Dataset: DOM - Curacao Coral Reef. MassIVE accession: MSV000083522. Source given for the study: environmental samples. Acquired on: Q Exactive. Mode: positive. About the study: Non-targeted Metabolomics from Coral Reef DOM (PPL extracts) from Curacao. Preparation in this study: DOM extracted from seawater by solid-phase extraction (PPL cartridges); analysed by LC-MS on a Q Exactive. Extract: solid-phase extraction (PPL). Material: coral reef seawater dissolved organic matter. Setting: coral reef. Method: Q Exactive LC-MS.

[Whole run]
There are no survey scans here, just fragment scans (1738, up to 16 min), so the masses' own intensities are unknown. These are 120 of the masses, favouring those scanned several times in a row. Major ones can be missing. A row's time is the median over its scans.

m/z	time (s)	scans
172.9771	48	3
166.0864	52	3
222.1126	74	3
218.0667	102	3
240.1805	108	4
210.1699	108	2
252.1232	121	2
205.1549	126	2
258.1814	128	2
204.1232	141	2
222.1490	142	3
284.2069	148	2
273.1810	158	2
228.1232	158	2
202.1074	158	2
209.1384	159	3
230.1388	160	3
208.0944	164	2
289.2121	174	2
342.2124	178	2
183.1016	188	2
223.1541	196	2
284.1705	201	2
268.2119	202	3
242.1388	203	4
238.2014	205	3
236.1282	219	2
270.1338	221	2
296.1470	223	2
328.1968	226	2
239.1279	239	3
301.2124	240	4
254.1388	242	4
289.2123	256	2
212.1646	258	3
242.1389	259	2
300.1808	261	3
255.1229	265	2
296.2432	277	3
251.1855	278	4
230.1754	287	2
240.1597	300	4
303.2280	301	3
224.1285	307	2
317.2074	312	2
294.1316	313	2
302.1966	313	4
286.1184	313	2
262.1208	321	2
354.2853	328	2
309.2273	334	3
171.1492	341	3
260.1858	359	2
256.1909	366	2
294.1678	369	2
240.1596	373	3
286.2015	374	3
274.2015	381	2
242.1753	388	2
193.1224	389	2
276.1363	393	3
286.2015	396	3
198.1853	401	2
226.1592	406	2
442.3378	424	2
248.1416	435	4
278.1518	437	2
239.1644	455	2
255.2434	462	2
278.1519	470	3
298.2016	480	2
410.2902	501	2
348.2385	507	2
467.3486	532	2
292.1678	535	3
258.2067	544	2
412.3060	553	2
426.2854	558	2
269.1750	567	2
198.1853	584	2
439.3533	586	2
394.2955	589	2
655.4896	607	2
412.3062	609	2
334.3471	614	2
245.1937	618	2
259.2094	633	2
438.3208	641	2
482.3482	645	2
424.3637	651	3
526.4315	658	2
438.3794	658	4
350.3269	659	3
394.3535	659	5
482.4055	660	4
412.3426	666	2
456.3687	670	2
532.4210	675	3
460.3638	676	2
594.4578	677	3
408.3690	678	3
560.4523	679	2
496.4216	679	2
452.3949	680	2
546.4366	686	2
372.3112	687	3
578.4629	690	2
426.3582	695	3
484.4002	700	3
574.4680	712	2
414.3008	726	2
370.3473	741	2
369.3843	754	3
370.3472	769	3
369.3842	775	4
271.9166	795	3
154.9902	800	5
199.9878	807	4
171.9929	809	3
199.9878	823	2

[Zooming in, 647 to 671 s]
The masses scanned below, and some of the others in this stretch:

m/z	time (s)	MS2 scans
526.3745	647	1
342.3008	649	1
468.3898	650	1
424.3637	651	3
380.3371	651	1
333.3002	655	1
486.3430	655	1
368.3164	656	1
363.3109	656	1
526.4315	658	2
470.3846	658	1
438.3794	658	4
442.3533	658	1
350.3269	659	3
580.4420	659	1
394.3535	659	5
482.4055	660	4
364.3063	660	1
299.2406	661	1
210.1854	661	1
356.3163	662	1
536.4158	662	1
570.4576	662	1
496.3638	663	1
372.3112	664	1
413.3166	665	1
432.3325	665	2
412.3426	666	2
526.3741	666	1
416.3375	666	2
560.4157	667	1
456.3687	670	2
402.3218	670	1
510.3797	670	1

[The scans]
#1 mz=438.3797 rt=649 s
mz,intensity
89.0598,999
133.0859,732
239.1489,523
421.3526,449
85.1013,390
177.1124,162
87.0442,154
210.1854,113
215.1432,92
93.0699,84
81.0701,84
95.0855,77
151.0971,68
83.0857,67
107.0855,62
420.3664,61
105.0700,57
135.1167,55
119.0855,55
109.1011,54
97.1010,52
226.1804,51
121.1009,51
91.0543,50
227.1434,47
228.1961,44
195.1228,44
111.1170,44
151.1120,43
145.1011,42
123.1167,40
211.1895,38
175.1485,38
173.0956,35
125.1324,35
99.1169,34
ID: C23H52NO6+; most likely C23H48O6 as [M+NH4]+. No structure assigned. Confidence 0.94. Likely class: Organooxygen compounds.
Peaks:
m/z 81.0701 C6H9+
m/z 83.0857 C6H11+
m/z 85.1013 C6H13+
m/z 87.0442 C4H7O2+
m/z 91.0543 C7H7+
m/z 93.0699 C7H9+
m/z 95.0855 C7H11+
m/z 97.1010 C7H13+
m/z 105.0700 C8H9+
m/z 107.0855 C8H11+
m/z 109.1011 C8H13+
m/z 111.1170 C8H15+
m/z 119.0855 C9H11+
m/z 123.1167 C9H15+
m/z 135.1167 C10H15+
m/z 145.1011 C11H13+
m/z 151.0971 C6H15O4+
m/z 151.1120 C10H15O+
m/z 195.1228 C8H19O5+
m/z 210.1854 C13H24NO+
m/z 226.1804 C13H24NO2+
m/z 228.1961 C13H26NO2+
m/z 239.1489 C10H23O6+ loss of C13H29N
m/z 421.3526 C23H49O6+ loss of NH3

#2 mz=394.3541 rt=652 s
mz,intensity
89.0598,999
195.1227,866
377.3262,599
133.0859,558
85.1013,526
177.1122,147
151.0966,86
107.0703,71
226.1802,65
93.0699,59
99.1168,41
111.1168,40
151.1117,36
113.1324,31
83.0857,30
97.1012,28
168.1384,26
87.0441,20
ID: Losses from the precursor: NH3 to 377.3262. Fragments with one fitting formula: 151.0966 C6H15O4+, 133.0859 C6H13O3+, 107.0703 C4H11O3+, 93.0699 C7H9+, 89.0598 C4H9O2+, 85.1013 C6H13+. Formula: undetermined. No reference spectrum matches.

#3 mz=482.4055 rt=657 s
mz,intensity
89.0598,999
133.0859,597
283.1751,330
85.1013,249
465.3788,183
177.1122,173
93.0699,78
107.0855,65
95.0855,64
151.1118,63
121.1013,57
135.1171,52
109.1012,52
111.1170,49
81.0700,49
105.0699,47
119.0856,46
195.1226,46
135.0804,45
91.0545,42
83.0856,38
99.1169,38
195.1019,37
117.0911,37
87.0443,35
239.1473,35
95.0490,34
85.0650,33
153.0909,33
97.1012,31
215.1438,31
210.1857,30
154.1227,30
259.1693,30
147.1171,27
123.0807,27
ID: C25H56NO7+; most likely C25H52O7 as [M+NH4]+. No structure assigned. Confidence 0.95. Likely class: Organooxygen compounds.
Peaks:
m/z 81.0700 C6H9+
m/z 85.1013 C6H13+
m/z 91.0545 C7H7+
m/z 93.0699 C7H9+
m/z 95.0855 C7H11+
m/z 105.0699 C8H9+
m/z 107.0855 C8H11+
m/z 109.1012 C8H13+
m/z 111.1170 C8H15+
m/z 119.0856 C9H11+
m/z 135.0804 C9H11O+
m/z 135.1171 C10H15+
m/z 151.1118 C10H15O+
m/z 195.1226 C8H19O5+
m/z 283.1751 C12H27O7+ loss of C13H29N
m/z 465.3788 C25H53O7+ loss of NH3

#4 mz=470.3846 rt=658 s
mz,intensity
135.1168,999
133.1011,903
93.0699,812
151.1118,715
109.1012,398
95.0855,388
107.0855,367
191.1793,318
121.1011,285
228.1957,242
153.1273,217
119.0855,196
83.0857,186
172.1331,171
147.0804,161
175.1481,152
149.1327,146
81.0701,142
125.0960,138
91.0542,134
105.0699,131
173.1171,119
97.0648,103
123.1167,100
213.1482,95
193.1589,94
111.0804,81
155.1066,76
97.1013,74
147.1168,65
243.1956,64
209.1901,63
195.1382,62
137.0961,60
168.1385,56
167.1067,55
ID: Best ion formula, uncertain: C27H52NO5+. Confidence 0.84.
Peaks:
m/z 81.0701 C6H9+
m/z 83.0857 C6H11+
m/z 91.0542 C7H7+
m/z 93.0699 C7H9+
m/z 95.0855 C7H11+
m/z 97.0648 C6H9O+
m/z 97.1013 C7H13+
m/z 105.0699 C8H9+
m/z 107.0855 C8H11+
m/z 109.1012 C8H13+
m/z 111.0804 C7H11O+
m/z 119.0855 C9H11+
m/z 123.1167 C9H15+
m/z 125.0960 C8H13O+
m/z 133.1011 C10H13+
m/z 135.1168 C10H15+
m/z 137.0961 C9H13O+
m/z 147.0804 C10H11O+
m/z 147.1168 C11H15+
m/z 149.1327 C11H17+
m/z 151.1118 C10H15O+
m/z 153.1273 C10H17O+
m/z 155.1066 C9H15O2+
m/z 167.1067 C10H15O2+
m/z 168.1385 C10H18NO+
m/z 172.1331 C9H18NO2+
m/z 173.1171 C9H17O3+
m/z 175.1481 C13H19+
m/z 191.1793 C14H23+
m/z 193.1589 C13H21O+
m/z 195.1382 C12H19O2+
m/z 209.1901 C14H25O+
m/z 213.1482 C12H21O3+
m/z 228.1957 C13H26NO2+
m/z 243.1956 C14H27O3+

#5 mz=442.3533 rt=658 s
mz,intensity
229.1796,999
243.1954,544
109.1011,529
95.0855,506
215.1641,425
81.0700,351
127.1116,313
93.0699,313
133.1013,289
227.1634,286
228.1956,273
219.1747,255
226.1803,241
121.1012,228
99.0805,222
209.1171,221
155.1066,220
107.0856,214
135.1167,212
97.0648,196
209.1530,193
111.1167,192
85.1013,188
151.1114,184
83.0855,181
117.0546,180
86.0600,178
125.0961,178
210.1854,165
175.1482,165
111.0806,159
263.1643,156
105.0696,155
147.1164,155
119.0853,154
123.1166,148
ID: Best ion formula, uncertain: C25H48NO5+. Confidence 0.81.
Peaks:
m/z 81.0700 C6H9+
m/z 83.0855 C6H11+
m/z 85.1013 C6H13+
m/z 86.0600 C4H8NO+
m/z 93.0699 C7H9+
m/z 95.0855 C7H11+
m/z 97.0648 C6H9O+
m/z 99.0805 C6H11O+
m/z 105.0696 C8H9+
m/z 107.0856 C8H11+
m/z 109.1011 C8H13+
m/z 111.0806 C7H11O+
m/z 111.1167 C8H15+
m/z 117.0546 C5H9O3+
m/z 119.0853 C9H11+
m/z 123.1166 C9H15+
m/z 125.0961 C8H13O+
m/z 127.1116 C8H15O+
m/z 133.1013 C10H13+
m/z 135.1167 C10H15+
m/z 147.1164 C11H15+
m/z 151.1114 C10H15O+
m/z 155.1066 C9H15O2+
m/z 175.1482 C13H19+
m/z 209.1171 C12H17O3+
m/z 209.1530 C13H21O2+
m/z 210.1854 C13H24NO+
m/z 215.1641 C12H23O3+
m/z 219.1747 C15H23O+
m/z 226.1803 C13H24NO2+
m/z 227.1634 C13H23O3+
m/z 228.1956 C13H26NO2+
m/z 229.1796 C13H25O3+
m/z 243.1954 C14H27O3+ loss of C11H21NO2

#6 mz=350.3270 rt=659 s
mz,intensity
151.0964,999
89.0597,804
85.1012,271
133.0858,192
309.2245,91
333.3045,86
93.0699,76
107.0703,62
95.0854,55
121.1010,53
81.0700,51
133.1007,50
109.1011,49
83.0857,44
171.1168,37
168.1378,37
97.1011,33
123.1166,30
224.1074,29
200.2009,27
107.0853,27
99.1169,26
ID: [M+NH4]+ of C19H40O4; a weak lead is 2-[2-(2-tridecoxyethoxy)ethoxy]ethanol, CCCCCCCCCCCCCOCCOCCOCCO or something close to it. Confidence 0.54. Likely class: Organooxygen compounds.
Peaks:
m/z 81.0700 C6H9+
m/z 83.0857 C6H11+
m/z 85.1012 C6H13+
m/z 93.0699 C7H9+
m/z 95.0854 C7H11+
m/z 107.0703 C4H11O3+
m/z 109.1011 C8H13+
m/z 133.1007 C10H13+
m/z 151.0964 C6H15O4+ loss of C13H29N

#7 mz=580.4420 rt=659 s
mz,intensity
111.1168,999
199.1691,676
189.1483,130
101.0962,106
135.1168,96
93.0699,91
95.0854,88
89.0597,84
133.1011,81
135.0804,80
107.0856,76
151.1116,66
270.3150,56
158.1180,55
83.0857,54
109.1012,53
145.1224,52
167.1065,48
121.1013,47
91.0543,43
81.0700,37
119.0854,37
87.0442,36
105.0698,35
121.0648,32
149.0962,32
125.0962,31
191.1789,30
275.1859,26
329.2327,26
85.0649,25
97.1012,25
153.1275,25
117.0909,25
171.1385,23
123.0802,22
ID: Best ion formula, uncertain: C30H62NO9+. This ion alone may not settle the call. Confidence 0.85.
Peaks:
m/z 83.0857 C6H11+
m/z 89.0597 C4H9O2+
m/z 91.0543 C7H7+
m/z 93.0699 C7H9+
m/z 95.0854 C7H11+
m/z 101.0962 C6H13O+
m/z 107.0856 C8H11+
m/z 109.1012 C8H13+
m/z 111.1168 C8H15+
m/z 133.1011 C10H13+
m/z 135.0804 C9H11O+
m/z 135.1168 C10H15+
m/z 145.1224 C8H17O2+
m/z 151.1116 C10H15O+
m/z 158.1180 C8H16NO2+
m/z 167.1065 C10H15O2+
m/z 189.1483 C10H21O3+
m/z 199.1691 C12H23O2+
m/z 270.3150 C18H40N+

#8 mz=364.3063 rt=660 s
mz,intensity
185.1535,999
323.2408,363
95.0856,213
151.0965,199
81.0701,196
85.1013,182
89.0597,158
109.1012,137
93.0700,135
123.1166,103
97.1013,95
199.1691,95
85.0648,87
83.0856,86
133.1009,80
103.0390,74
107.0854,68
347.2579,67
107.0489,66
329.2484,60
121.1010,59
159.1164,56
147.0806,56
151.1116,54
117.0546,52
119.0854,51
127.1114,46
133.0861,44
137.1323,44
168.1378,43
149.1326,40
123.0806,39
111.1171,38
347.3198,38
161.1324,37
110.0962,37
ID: C19H42NO5+; most likely C19H38O5 as [M+NH4]+. No structure assigned. A better scan would help confirm this. Confidence 0.78.
Peaks:
m/z 81.0701 C6H9+
m/z 83.0856 C6H11+
m/z 85.0648 C5H9O+
m/z 85.1013 C6H13+
m/z 93.0700 C7H9+
m/z 95.0856 C7H11+
m/z 97.1013 C7H13+
m/z 103.0390 C4H7O3+
m/z 107.0489 C7H7O+
m/z 107.0854 C8H11+
m/z 109.1012 C8H13+
m/z 117.0546 C5H9O3+
m/z 119.0854 C9H11+
m/z 123.1166 C9H15+
m/z 127.1114 C8H15O+
m/z 133.1009 C10H13+
m/z 137.1323 C10H17+
m/z 147.0806 C10H11O+
m/z 151.0965 C6H15O4+
m/z 151.1116 C10H15O+
m/z 159.1164 C12H15+
m/z 168.1378 C10H18NO+
m/z 185.1535 C11H21O2+
m/z 199.1691 C12H23O2+

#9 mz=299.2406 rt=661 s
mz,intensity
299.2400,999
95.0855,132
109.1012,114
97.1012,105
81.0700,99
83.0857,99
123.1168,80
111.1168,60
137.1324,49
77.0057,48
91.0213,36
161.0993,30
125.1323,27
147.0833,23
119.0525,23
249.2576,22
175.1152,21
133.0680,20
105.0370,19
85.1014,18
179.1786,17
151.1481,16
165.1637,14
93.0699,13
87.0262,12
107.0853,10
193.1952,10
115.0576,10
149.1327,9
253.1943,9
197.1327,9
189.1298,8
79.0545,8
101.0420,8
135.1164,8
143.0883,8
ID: C18H35OS+; most likely C18H34OS as [M+H]+. No structure assigned. Confidence 0.91.
Peaks:
m/z 77.0057 C2H5OS+
m/z 79.0545 C6H7+
m/z 81.0700 C6H9+
m/z 83.0857 C6H11+
m/z 85.1014 C6H13+
m/z 87.0262 C4H7S+
m/z 91.0213 C3H7OS+
m/z 93.0699 C7H9+
m/z 95.0855 C7H11+
m/z 97.1012 C7H13+
m/z 101.0420 C5H9S+ loss of C13H26O
m/z 105.0370 C4H9OS+ loss of C14H26
m/z 107.0853 C8H11+
m/z 109.1012 C8H13+ loss of C10H22OS
m/z 111.1168 C8H15+ loss of C10H20OS
m/z 115.0576 C6H11S+ loss of C12H24O
m/z 119.0525 C5H11OS+ loss of C13H24
m/z 123.1168 C9H15+ loss of C9H20OS
m/z 125.1323 C9H17+ loss of C9H18OS
m/z 133.0680 C6H13OS+ loss of C12H22
m/z 135.1164 C10H15+
m/z 137.1324 C10H17+ loss of C8H18OS
m/z 143.0883 C8H15S+ loss of C10H20O
m/z 147.0833 C7H15OS+ loss of C11H20
m/z 149.1327 C11H17+
m/z 151.1481 C11H19+ loss of C7H16OS
m/z 161.0993 C8H17OS+ loss of C10H18
m/z 165.1637 C12H21+ loss of C6H14OS
m/z 175.1152 C9H19OS+ loss of C9H16
m/z 179.1786 C13H23+ loss of C5H12OS
m/z 189.1298 C10H21OS+ loss of C8H14
m/z 193.1952 C14H25+ loss of C4H10OS
m/z 249.2576 C18H33+ loss of H2OS
m/z 299.2400 C18H35OS+ (precursor)

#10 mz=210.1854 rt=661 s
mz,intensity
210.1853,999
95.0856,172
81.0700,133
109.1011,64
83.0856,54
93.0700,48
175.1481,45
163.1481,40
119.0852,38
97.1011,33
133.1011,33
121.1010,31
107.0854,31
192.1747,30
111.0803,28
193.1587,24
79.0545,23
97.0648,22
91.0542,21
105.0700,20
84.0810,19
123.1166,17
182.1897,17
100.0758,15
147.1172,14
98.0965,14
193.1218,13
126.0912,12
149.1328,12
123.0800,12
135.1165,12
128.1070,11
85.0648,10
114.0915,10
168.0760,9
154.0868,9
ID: Ion formula C13H24NO+; adduct and structure open. Confidence 1.00.
Peaks:
m/z 79.0545 C6H7+ loss of C7H17NO
m/z 81.0700 C6H9+ loss of C7H15NO
m/z 83.0856 C6H11+ loss of C7H13NO
m/z 84.0810 C5H10N+ loss of C8H14O
m/z 85.0648 C5H9O+ loss of C8H15N
m/z 91.0542 C7H7+
m/z 93.0700 C7H9+ loss of C6H15NO
m/z 95.0856 C7H11+ loss of C6H13NO
m/z 97.0648 C6H9O+ loss of C7H15N
m/z 97.1011 C7H13+ loss of C6H11NO
m/z 98.0965 C6H12N+ loss of C7H12O
m/z 100.0758 C5H10NO+ loss of C8H14
m/z 105.0700 C8H9+
m/z 107.0854 C8H11+ loss of C5H13NO
m/z 109.1011 C8H13+ loss of C5H11NO
m/z 111.0803 C7H11O+ loss of C6H13N
m/z 114.0915 C6H12NO+ loss of C7H12
m/z 123.0800 C8H11O+ loss of C5H13N
m/z 123.1166 C9H15+ loss of C4H9NO
m/z 126.0912 C7H12NO+ loss of C6H12
m/z 128.1070 C7H14NO+ loss of C6H10
m/z 133.1011 C10H13+
m/z 135.1165 C10H15+ loss of C3H9NO
m/z 147.1172 C11H15+
m/z 149.1328 C11H17+ loss of C2H7NO
m/z 163.1481 C12H19+ loss of CH5NO
m/z 175.1481 C13H19+ loss of H2O + NH3
m/z 182.1897 C12H24N+ loss of CO
m/z 192.1747 C13H22N+ loss of H2O
m/z 193.1587 C13H21O+ loss of NH3
m/z 210.1853 C13H24NO+ (precursor)

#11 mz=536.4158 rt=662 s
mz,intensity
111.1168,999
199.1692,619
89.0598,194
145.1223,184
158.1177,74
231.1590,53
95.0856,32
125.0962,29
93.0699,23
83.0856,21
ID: C28H58NO8+; most likely C28H54O8 as [M+NH4]+. No structure assigned. Confidence 0.75.
Peaks:
m/z 111.1168 C8H15+
m/z 145.1223 C8H17O2+
m/z 158.1177 C8H16NO2+
m/z 199.1692 C12H23O2+
m/z 231.1590 C12H23O4+

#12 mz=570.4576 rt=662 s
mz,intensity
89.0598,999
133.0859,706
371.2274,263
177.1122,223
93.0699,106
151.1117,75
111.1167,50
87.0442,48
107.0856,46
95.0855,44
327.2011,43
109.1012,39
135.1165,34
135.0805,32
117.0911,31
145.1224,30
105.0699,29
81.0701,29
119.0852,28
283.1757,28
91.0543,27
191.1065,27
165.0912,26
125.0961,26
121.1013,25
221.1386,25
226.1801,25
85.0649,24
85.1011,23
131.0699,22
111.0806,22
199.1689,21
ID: C29H64NO9+; most likely C29H60O9 as [M+NH4]+. No structure assigned. Confidence 0.94. Likely class: Organooxygen compounds.
Peaks:
m/z 87.0442 C4H7O2+
m/z 89.0598 C4H9O2+
m/z 93.0699 C7H9+
m/z 95.0855 C7H11+
m/z 107.0856 C8H11+
m/z 111.1167 C8H15+
m/z 133.0859 C6H13O3+
m/z 151.1117 C10H15O+
m/z 177.1122 C8H17O4+
m/z 327.2011 C14H31O8+
m/z 371.2274 C16H35O9+ loss of C13H29N

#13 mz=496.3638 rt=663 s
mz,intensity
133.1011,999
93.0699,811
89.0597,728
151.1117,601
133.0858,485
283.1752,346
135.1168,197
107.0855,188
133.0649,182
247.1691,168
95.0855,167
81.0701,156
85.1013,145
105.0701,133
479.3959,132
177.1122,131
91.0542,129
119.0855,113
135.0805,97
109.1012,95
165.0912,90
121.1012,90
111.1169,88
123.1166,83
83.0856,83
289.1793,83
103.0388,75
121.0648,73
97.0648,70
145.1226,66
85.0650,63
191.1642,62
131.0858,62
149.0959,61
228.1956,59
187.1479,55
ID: Best ion formula, uncertain: C28H50NO6+. Confidence 0.57.
Possible structures for C28H46O6 [M+NH4]+ (probability):
CCCCCCCCC=CC=C(C)C1OC(=O)CC(O)CCC(C)(O)C(OC(C)=O)C=CC1C 0.13
other 0.87
Peaks:
m/z 81.0701 C6H9+
m/z 83.0856 C6H11+
m/z 85.0650 C5H9O+
m/z 85.1013 C6H13+
m/z 91.0542 C7H7+
m/z 93.0699 C7H9+
m/z 95.0855 C7H11+
m/z 97.0648 C6H9O+
m/z 103.0388 C4H7O3+
m/z 105.0701 C8H9+
m/z 107.0855 C8H11+
m/z 109.1012 C8H13+
m/z 111.1169 C8H15+
m/z 119.0855 C9H11+
m/z 121.0648 C8H9O+
m/z 123.1166 C9H15+
m/z 131.0858 C10H11+
m/z 133.0649 C9H9O+
m/z 133.1011 C10H13+
m/z 135.0805 C9H11O+
m/z 135.1168 C10H15+
m/z 145.1226 C8H17O2+
m/z 149.0959 C10H13O+
m/z 151.1117 C10H15O+
m/z 165.0912 C10H13O2+
m/z 187.1479 C14H19+
m/z 191.1642 C10H23O3+
m/z 228.1956 C13H26NO2+
m/z 247.1691 C16H23O2+

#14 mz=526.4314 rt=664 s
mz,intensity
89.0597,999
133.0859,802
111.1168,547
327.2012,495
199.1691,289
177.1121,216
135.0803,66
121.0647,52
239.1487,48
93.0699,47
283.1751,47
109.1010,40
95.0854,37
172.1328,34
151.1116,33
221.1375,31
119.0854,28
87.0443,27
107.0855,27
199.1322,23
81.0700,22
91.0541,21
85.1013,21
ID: C27H60NO8+; most likely C27H56O8 as [M+NH4]+. No structure assigned. Confidence 0.94. Likely class: Organooxygen compounds.
Possible structures for C27H56O8 [M+NH4]+ (probability):
CCCCCCCCCCCCCOCCOCCOCCOCCOCCOCCOCCO 0.19
CCCCCCCCCCCC(C)OCCOCCOCCOCCOCCOCCOCCO (in silico) 0.10
other 0.71
Peaks:
m/z 93.0699 C7H9+
m/z 109.1010 C8H13+
m/z 111.1168 C8H15+
m/z 121.0647 C8H9O+
m/z 135.0803 C9H11O+
m/z 199.1691 C12H23O2+
m/z 239.1487 C10H23O6+
m/z 283.1751 C12H27O7+
m/z 327.2012 C14H31O8+ loss of C13H29N

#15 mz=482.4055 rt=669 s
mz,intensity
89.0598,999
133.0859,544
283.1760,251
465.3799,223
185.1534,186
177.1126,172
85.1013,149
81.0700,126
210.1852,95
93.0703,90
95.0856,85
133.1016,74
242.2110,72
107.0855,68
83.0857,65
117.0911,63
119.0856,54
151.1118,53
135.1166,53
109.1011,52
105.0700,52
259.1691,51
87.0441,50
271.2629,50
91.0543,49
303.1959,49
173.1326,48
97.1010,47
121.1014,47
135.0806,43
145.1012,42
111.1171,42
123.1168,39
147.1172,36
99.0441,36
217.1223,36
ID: C25H56NO7+; most likely C25H52O7 as [M+NH4]+. No structure assigned. Confidence 0.91. Likely class: Organooxygen compounds.
Peaks:
m/z 81.0700 C6H9+
m/z 83.0857 C6H11+
m/z 85.1013 C6H13+
m/z 87.0441 C4H7O2+
m/z 91.0543 C7H7+
m/z 93.0703 C7H9+
m/z 95.0856 C7H11+
m/z 97.1010 C7H13+
m/z 105.0700 C8H9+
m/z 107.0855 C8H11+
m/z 109.1011 C8H13+
m/z 111.1171 C8H15+
m/z 117.0911 C6H13O2+
m/z 119.0856 C9H11+
m/z 133.1016 C10H13+
m/z 135.0806 C9H11O+
m/z 135.1166 C10H15+
m/z 145.1012 C11H13+
m/z 151.1118 C10H15O+
m/z 173.1326 C13H17+
m/z 185.1534 C11H21O2+
m/z 210.1852 C13H24NO+
m/z 242.2110 C14H28NO2+
m/z 283.1760 C12H27O7+ loss of C13H29N
m/z 465.3799 C25H53O7+ loss of NH3

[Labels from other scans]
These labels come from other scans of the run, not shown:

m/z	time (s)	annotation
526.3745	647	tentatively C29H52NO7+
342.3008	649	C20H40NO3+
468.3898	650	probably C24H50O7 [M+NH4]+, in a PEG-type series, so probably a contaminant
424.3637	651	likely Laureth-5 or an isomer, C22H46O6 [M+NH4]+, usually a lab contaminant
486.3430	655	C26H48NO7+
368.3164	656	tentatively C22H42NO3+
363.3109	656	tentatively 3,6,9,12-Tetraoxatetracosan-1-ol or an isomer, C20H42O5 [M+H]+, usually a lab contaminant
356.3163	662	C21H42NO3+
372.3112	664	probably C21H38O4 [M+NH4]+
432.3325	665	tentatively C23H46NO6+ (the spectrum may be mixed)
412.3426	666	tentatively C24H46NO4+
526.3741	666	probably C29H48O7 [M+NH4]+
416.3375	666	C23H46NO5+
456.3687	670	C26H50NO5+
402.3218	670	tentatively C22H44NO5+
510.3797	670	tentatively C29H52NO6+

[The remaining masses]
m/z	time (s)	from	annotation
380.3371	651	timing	probably [M+NH4]+ of the molecule that gives 363.3109 (tentatively 3,6,9,12-Tetraoxatetracosan-1-ol or an isomer), usually a lab contaminant
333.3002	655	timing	probably [M+H]+ of the molecule that gives 350.3269 (tentatively 2-[2-(2-tridecoxyethoxy)ethoxy]ethanol or an isomer), usually a lab contaminant
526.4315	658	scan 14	probably C27H56O8 [M+NH4]+, in a PEG-type series, so probably a contaminant
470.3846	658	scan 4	tentatively C27H52NO5+
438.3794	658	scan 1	probably C23H48O6 [M+NH4]+, in a PEG-type series, so probably a contaminant
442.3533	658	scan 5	tentatively C25H48NO5+
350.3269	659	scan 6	tentatively 2-[2-(2-tridecoxyethoxy)ethoxy]ethanol or an isomer, C19H40O4 [M+NH4]+, usually a lab contaminant
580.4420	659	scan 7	tentatively C30H62NO9+
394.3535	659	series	likely a PEG-type polymer or detergent, one of a series with steps of C2H4O
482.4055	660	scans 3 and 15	probably C25H52O7 [M+NH4]+, in a PEG-type series, so probably a contaminant
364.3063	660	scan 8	probably C19H38O5 [M+NH4]+
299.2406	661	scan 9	probably C18H34OS [M+H]+
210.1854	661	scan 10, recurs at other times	C13H24NO+ (perhaps background, or a peak's tail)
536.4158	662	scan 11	probably C28H54O8 [M+NH4]+
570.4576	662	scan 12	probably C29H60O9 [M+NH4]+, in a PEG-type series, so probably a contaminant
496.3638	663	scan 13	tentatively C28H50NO6+
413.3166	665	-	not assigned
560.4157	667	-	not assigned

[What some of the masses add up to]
- At 656 s, 2 masses probably come from one molecule, tentatively 3,6,9,12-Tetraoxatetracosan-1-ol or an isomer (C20H42O5), usually a lab contaminant: 363.3109 [M+H]+ and 380.3371 [M+NH4]+.
- At 659 s, 2 masses probably come from one molecule, tentatively 2-[2-(2-tridecoxyethoxy)ethoxy]ethanol or an isomer (C19H40O4), usually a lab contaminant: 350.3269 [M+NH4]+ and 333.3002 [M+H]+.